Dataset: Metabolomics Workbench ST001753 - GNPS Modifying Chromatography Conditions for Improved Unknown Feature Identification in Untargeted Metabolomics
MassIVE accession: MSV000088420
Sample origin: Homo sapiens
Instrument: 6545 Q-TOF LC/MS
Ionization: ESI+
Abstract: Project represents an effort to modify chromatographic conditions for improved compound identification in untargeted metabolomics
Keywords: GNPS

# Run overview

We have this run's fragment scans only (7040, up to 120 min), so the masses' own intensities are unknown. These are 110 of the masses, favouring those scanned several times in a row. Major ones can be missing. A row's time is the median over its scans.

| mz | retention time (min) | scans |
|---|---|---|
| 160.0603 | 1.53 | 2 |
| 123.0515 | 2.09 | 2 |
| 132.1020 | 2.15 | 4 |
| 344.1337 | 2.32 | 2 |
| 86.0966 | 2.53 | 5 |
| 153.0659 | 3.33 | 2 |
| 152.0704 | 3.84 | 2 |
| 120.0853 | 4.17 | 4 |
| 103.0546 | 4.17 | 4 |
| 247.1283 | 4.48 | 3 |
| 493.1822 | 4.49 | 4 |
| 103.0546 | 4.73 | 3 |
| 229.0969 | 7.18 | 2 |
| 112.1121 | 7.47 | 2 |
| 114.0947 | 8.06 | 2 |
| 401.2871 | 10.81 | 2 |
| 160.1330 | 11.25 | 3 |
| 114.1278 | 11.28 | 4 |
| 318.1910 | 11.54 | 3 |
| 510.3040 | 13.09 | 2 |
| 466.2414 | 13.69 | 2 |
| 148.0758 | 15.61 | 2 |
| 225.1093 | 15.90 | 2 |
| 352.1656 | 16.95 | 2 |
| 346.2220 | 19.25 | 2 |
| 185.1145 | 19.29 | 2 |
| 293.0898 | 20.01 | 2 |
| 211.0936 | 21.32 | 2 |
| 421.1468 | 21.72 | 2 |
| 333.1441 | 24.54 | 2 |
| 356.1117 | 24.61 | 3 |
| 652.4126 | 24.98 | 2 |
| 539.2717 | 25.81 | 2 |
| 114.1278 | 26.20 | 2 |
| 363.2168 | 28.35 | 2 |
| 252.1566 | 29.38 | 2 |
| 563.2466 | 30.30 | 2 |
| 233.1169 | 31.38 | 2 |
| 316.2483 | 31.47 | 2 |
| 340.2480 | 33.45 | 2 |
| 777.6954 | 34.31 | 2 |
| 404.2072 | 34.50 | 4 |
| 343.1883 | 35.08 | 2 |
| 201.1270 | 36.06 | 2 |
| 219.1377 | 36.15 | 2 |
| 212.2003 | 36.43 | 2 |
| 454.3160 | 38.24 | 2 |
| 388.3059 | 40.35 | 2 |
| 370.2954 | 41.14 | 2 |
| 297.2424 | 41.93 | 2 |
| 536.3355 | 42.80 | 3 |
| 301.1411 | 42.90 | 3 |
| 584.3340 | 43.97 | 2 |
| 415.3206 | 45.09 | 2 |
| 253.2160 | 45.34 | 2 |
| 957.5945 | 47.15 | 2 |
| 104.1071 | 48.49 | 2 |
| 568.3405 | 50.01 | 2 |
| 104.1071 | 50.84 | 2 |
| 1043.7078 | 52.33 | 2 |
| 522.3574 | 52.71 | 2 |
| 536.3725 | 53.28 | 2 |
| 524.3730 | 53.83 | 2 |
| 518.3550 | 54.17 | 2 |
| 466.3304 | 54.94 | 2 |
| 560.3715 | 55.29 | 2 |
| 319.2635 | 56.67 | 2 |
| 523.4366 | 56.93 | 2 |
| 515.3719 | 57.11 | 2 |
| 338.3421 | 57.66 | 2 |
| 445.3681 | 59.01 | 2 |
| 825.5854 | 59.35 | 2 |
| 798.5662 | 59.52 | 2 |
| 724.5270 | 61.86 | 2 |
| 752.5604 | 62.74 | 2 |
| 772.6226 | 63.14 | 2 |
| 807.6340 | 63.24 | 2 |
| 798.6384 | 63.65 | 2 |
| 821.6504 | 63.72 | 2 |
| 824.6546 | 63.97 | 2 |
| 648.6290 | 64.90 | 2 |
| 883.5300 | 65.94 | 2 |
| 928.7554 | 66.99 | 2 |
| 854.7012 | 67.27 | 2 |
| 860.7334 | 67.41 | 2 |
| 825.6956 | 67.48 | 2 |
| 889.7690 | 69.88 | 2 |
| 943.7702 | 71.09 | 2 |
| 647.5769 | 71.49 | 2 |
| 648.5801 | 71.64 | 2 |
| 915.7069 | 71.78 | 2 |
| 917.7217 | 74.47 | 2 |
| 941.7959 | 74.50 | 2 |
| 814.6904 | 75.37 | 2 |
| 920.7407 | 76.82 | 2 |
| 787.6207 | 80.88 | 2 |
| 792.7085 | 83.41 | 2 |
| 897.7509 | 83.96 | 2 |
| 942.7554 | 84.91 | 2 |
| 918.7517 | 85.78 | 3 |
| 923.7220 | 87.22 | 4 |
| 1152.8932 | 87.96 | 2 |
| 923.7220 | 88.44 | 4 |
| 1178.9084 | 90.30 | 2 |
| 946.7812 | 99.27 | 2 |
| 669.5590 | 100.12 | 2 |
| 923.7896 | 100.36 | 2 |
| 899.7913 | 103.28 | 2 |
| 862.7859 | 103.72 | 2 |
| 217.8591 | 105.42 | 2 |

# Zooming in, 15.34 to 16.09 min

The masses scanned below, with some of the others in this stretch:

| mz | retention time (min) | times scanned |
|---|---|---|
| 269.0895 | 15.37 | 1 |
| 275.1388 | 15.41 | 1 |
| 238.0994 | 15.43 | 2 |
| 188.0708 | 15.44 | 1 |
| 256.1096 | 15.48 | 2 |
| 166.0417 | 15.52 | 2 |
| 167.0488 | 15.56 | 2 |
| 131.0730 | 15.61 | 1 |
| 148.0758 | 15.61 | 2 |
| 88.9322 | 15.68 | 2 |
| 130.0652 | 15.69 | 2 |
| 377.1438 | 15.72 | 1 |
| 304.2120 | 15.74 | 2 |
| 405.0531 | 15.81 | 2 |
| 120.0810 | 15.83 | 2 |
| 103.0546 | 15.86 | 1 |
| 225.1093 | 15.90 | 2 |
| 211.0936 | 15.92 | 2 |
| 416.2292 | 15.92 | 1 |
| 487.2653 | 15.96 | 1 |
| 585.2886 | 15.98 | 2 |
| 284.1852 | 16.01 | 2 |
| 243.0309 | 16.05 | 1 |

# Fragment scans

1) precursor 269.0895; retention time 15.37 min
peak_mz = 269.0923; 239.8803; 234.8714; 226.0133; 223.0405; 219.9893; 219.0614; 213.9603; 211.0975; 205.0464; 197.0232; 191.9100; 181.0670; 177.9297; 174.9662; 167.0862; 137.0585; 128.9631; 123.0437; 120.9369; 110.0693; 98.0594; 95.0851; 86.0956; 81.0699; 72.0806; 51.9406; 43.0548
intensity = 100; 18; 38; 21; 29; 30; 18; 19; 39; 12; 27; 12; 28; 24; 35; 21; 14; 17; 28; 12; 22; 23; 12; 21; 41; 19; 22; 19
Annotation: Low-mass fragments fit 123.0437 C7H7O2+, 95.0851 C7H11+, 86.0956 C5H12N+, 81.0699 C6H9+, 72.0806 C4H10N+, 43.0548 C3H7+. Possible markers: 86.0956 (leucine or isoleucine immonium).

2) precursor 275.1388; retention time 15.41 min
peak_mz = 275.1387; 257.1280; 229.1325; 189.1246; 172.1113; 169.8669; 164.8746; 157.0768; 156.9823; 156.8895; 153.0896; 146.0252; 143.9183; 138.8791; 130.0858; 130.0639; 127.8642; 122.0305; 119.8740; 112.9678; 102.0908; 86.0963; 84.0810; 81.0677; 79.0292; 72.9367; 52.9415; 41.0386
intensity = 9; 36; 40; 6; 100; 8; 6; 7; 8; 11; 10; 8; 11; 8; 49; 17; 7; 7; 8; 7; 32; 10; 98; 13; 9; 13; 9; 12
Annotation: Ion C15H19N2O3+, likely [M+H]+ of C15H18N2O3; structure open. Class: Carboxylic acids and derivatives.
Assigned peaks: 275.1387 = precursor; 257.1280 = C15H17N2O2+; 229.1325 = C14H17N2O+; 172.1113 = C12H14N+; 130.0858 = C6H12NO2+; 130.0639 = C9H8N+; 102.0908 = C5H12NO+; 86.0963 = C5H12N+; 84.0810 = C5H10N+; 79.0292 = C4H3N2+; 41.0386 = C3H5+

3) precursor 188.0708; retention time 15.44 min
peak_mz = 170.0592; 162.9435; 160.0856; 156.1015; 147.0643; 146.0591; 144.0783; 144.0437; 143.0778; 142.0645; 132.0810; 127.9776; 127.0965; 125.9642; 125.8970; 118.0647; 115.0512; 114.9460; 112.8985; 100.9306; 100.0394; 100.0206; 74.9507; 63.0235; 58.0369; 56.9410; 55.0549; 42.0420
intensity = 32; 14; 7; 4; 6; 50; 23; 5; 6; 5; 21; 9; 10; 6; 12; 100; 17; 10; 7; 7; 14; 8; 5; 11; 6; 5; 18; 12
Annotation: The ion is C11H10NO2+.
Assigned peaks: 170.0592 = C11H8NO+; 146.0591 = C9H8NO+; 144.0437 = C9H6NO+; 142.0645 = C10H8N+; 132.0810 = C9H10N+; 118.0647 = C8H8N+; 100.0394 = C4H6NO2+; 63.0235 = C5H3+

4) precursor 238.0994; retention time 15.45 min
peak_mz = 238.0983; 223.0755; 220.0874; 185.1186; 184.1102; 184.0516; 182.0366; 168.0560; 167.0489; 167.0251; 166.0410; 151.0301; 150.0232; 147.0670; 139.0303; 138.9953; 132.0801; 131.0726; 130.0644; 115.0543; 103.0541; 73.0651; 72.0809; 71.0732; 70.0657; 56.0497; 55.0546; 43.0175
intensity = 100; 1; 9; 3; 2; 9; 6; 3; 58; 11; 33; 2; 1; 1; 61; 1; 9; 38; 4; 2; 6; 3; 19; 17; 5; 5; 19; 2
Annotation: The ion is C13H17ClNO+. Class: Oxazinanes.
Assigned peaks: 238.0983 = precursor; 220.0874 = C13H15ClN+; 184.0516 = C9H11ClNO+; 182.0366 = C9H9ClNO+; 167.0489 = C9H10ClN+•; 167.0251 = C9H8ClO+; 166.0410 = C9H9ClN+; 139.0303 = C8H8Cl+; 132.0801 = C9H10N+; 131.0726 = C9H9N+•; 130.0644 = C9H8N+; 103.0541 = C8H7+; 73.0651 = C4H9O+; 72.0809 = C4H10N+; 70.0657 = C4H8N+; 56.0497 = C3H6N+; 55.0546 = C4H7+

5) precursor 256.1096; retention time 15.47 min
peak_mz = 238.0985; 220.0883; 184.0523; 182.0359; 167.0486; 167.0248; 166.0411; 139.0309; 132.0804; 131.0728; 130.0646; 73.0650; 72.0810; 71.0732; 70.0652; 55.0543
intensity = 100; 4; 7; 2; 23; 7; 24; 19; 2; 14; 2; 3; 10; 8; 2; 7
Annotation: [M+H]+ of Radafaxine (C13H18ClNO2); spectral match. CC1NC(C)(C)COC1(O)c1cccc(Cl)c1 No standard was run, so an isomer is possible. (Organoheterocyclic compounds / Oxazinanes).
Assigned peaks: 238.0985 = C13H17ClNO+; 220.0883 = C13H15ClN+; 184.0523 = C9H11ClNO+; 182.0359 = C9H9ClNO+; 167.0486 = C9H10ClN+•; 167.0248 = C9H8ClO+; 166.0411 = C9H9ClN+; 139.0309 = C8H8Cl+; 132.0804 = C9H10N+; 131.0728 = C9H9N+•; 130.0646 = C9H8N+; 72.0810 = C4H10N+; 70.0652 = C4H8N+; 55.0543 = C4H7+

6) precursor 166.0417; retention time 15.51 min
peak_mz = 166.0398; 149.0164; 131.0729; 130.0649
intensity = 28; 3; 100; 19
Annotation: The ion is C9H9ClN+. May be an in-source fragment.
Assigned peaks: 166.0398 = precursor; 131.0729 = C9H9N+•; 130.0649 = C9H8N+

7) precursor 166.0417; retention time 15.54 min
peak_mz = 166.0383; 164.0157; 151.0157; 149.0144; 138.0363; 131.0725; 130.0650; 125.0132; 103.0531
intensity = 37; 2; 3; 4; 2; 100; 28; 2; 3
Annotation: Ion C9H9ClN+, likely [M+H]+ of C9H8ClN; structure open.
Assigned peaks: 131.0725 = C9H9N+•; 130.0650 = C9H8N+

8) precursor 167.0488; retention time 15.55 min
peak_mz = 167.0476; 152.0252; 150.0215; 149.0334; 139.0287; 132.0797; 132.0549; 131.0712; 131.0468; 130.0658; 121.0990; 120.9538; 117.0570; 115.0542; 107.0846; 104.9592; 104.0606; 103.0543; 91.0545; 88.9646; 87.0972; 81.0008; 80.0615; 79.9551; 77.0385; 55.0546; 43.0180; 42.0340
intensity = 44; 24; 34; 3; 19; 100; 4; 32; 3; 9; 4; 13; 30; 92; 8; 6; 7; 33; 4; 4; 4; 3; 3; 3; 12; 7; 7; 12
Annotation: Ion formula probably C12H7O+. May be an in-source fragment.

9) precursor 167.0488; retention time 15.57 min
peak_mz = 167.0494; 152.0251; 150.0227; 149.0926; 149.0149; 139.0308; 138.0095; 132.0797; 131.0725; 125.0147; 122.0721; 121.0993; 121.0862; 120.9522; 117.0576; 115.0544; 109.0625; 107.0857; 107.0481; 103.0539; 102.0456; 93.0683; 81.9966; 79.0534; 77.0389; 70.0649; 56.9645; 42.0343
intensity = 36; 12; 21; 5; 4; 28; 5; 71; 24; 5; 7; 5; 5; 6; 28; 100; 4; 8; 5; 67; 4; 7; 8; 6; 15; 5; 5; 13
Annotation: The ion is C12H7O+. May be an in-source fragment.

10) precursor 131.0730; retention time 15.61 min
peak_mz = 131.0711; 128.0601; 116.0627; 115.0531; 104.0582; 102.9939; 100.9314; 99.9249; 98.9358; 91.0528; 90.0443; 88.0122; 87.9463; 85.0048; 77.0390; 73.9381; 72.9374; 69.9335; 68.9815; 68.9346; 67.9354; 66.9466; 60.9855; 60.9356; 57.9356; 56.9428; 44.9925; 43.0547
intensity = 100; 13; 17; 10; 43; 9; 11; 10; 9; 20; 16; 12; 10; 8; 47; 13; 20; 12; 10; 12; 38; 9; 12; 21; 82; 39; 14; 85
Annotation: Low-mass fragments fit 77.0390 C6H5+.

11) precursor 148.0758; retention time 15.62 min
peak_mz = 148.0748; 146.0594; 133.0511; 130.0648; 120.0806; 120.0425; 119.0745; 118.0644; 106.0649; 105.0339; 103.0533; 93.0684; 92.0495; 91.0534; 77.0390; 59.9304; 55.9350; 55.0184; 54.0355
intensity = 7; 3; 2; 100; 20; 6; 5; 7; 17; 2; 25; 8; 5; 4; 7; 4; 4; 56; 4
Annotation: Ion C9H10NO+, likely [M+H]+ of C9H9NO; structure open.
Assigned peaks: 148.0748 = precursor; 130.0648 = C9H8N+; 120.0806 = C8H10N+; 118.0644 = C8H8N+; 106.0649 = C7H8N+; 103.0533 = C8H7+; 92.0495 = C6H6N+; 77.0390 = C6H5+; 55.0184 = C3H3O+

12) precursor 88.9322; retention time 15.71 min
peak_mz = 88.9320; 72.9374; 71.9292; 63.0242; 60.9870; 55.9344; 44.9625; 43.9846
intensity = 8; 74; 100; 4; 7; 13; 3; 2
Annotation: Reads as inorganic or metal-containing ion.

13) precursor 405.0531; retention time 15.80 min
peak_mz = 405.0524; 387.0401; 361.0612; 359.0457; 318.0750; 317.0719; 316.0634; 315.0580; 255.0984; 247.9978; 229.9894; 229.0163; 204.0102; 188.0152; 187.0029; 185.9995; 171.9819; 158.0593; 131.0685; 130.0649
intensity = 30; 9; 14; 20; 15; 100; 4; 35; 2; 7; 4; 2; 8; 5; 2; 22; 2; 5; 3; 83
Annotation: Neutral losses: CO2 to 361.0612, CH2O2 to 359.0457. Low-mass fragments fit 130.0649 C9H8N+. Possible markers: 130.0649 (indole methylene).

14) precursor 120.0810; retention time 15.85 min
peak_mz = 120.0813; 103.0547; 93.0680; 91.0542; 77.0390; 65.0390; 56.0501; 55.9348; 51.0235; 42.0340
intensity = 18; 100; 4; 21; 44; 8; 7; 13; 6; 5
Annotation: The ion is C8H10N+.
Assigned peaks: 120.0813 = precursor; 103.0547 = C8H7+; 91.0542 = C7H7+; 77.0390 = C6H5+; 65.0390 = C5H5+; 56.0501 = C3H6N+; 51.0235 = C4H3+; 42.0340 = C2H4N+

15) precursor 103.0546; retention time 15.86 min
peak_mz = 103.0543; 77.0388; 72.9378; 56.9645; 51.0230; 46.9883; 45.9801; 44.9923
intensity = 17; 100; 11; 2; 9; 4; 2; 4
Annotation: Formula candidates: C8H7+ 0.88. Under C8H7+: fragment formulas: 77.0388 C6H5+, 51.0230 C4H3+.

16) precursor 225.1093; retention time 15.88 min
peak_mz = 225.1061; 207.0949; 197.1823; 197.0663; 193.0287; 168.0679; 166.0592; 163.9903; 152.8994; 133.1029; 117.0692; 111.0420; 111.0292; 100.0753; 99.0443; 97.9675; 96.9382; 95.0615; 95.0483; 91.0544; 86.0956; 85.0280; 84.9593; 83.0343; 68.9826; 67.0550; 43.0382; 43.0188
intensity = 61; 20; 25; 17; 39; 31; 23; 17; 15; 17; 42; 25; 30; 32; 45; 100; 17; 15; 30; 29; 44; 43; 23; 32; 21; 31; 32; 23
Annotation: Low-mass fragments fit 99.0443 C5H7O2+, 86.0956 C5H12N+, 85.0280 C4H5O2+. Possible markers: 86.0956 (leucine or isoleucine immonium).

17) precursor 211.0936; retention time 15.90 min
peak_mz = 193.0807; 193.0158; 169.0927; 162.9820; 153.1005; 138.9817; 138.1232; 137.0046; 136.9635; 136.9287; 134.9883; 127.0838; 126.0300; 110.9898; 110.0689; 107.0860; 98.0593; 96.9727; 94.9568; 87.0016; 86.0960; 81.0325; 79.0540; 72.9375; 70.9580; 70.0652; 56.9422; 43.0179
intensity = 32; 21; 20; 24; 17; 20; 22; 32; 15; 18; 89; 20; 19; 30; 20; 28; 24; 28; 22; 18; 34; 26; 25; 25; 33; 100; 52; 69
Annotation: Low-mass fragments fit 70.0652 C4H8N+, 43.0179 C2H3O+. Possible markers: 70.0652 (proline immonium).

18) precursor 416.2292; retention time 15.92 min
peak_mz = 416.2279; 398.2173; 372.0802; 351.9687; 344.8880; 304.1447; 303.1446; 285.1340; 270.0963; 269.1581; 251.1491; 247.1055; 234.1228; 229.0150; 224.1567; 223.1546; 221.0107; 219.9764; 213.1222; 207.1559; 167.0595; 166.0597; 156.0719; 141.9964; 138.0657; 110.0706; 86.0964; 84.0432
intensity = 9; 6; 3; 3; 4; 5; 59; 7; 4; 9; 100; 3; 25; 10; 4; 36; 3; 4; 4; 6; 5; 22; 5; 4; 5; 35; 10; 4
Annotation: Tentatively CC(C)CC(N)C(=O)NC(Cc1cnc[nH]1)C(=O)NC(Cc1ccccc1)C(=O)O or a related isomer (C21H29N5O4, [M+H]+).
Assigned peaks: 416.2279 = precursor; 398.2173 = C21H28N5O3+; 304.1447 = C19H18N3O+; 303.1446 = C15H19N4O3+; 285.1340 = C15H17N4O2+; 251.1491 = C12H19N4O2+; 234.1228 = C12H16N3O2+; 223.1546 = C11H19N4O+; 167.0595 = C11H7N2+; 138.0657 = C6H8N3O+; 110.0706 = C5H8N3+; 86.0964 = C5H12N+

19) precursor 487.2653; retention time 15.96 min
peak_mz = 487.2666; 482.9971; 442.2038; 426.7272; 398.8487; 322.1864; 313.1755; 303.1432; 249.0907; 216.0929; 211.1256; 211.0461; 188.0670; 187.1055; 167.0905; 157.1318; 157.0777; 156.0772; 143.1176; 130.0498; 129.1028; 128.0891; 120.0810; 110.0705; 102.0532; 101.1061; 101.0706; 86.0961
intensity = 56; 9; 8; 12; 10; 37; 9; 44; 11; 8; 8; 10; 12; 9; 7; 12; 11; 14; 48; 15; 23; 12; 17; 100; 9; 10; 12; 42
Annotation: Low-mass fragments fit 143.1176 C7H15N2O+, 130.0498 C5H8NO3+, 120.0810 C8H10N+, 110.0705 C5H8N3+, 101.0706 C4H9N2O+, 86.0961 C5H12N+. Possible markers: 120.0810 (phenylalanine immonium), 110.0705 (histidine immonium), 86.0961 (leucine or isoleucine immonium).

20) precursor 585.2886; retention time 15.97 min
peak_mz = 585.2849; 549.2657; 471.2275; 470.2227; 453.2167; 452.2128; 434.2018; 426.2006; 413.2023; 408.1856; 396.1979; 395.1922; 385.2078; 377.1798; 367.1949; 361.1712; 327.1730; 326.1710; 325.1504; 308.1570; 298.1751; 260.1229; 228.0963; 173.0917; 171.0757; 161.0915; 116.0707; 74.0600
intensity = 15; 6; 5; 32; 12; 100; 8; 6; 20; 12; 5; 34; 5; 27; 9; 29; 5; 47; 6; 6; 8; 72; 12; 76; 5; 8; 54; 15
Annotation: Ion formula probably C25H41N6O10+.
Assigned peaks: 585.2849 = precursor; 549.2657 = C25H37N6O8+; 470.2227 = C20H32N5O8+; 452.2128 = C20H30N5O7+; 426.2006 = C23H28N3O5+; 413.2023 = C18H29N4O7+; 367.1949 = C16H31O9+; 361.1712 = C14H25N4O7+; 326.1710 = C15H24N3O5+; 325.1504 = C14H21N4O5+; 298.1751 = C14H24N3O4+; 260.1229 = C10H18N3O5+; 173.0917 = C7H13N2O3+; 171.0757 = C7H11N2O3+; 161.0915 = C6H13N2O3+; 116.0707 = C5H10NO2+; 74.0600 = C3H8NO+

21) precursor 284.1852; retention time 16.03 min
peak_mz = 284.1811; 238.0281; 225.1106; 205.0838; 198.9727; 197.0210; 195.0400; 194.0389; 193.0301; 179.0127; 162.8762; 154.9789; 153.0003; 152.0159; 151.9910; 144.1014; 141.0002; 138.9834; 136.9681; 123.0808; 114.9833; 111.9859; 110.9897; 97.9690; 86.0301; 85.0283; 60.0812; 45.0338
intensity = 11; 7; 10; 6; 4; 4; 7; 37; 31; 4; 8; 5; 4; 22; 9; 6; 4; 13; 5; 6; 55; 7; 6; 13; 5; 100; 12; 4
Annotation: Fragments are those of a acylcarnitine. Mass fits CAR 8:2, C15H25NO4, as [M+H]+. Double-bond position and branching are not determined.
Assigned peaks: 225.1106 = C12H17O4+; 144.1014 = C7H14NO2+; 123.0808 = C8H11O+; 85.0283 = C4H5O2+; 60.0812 = C3H10N+

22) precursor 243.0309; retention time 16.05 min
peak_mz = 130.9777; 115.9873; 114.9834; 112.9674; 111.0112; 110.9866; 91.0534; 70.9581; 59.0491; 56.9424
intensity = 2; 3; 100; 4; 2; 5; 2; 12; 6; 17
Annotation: Reads as inorganic or metal-containing ion.

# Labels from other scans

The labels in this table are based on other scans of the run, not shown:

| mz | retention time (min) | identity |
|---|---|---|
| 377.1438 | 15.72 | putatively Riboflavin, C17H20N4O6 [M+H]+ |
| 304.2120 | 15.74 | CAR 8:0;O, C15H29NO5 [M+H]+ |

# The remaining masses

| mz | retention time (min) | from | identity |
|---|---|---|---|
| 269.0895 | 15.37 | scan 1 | not assigned |
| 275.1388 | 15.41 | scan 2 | probably C15H18N2O3 [M+H]+ |
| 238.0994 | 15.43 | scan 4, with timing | probably [M+H-H2O]+ of the molecule that gives 256.1096 (putatively Radafaxine) |
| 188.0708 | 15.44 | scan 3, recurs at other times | C11H10NO2+ (perhaps background, or a peak's tail) |
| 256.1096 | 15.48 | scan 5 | putatively Radafaxine, C13H18ClNO2 [M+H]+ |
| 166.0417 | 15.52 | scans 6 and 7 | probably C9H8ClN [M+H]+ |
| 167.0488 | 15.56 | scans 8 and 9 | tentatively C12H7O+ |
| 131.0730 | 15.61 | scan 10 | not assigned |
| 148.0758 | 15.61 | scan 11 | probably C9H9NO [M+H]+ |
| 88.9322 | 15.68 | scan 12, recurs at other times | probably an inorganic or metal-containing ion (perhaps background, or a peak's tail) |
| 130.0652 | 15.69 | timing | probably [M+H-H2O]+ of the molecule that gives 148.0758 (C9H9NO) |
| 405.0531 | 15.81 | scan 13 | not assigned |
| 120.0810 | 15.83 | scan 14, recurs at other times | C8H10N+ (perhaps background, or a peak's tail) |
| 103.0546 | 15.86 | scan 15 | not assigned |
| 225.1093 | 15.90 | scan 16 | not assigned |
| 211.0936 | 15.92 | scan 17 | not assigned |
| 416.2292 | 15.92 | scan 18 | tentatively CC(C)CC(N)C(=O)NC(Cc1cnc[nH]1)C(=O)NC(Cc1ccccc1)C(=O)O or an isomer, C21H29N5O4 [M+H]+ |
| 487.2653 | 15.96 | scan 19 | not assigned |
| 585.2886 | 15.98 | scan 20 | tentatively C25H41N6O10+ |
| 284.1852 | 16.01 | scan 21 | CAR 8:2, C15H25NO4 [M+H]+ |
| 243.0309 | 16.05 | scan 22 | probably an inorganic or metal-containing ion |

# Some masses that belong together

- At 15.48 min, 2 masses probably come from one molecule, putatively Radafaxine (C13H18ClNO2): 256.1096 [M+H]+ and 238.0994 [M+H-H2O]+.
- At 15.61 min, 2 masses probably come from one molecule, C9H9NO: 148.0758 [M+H]+ and 130.0652 [M+H-H2O]+.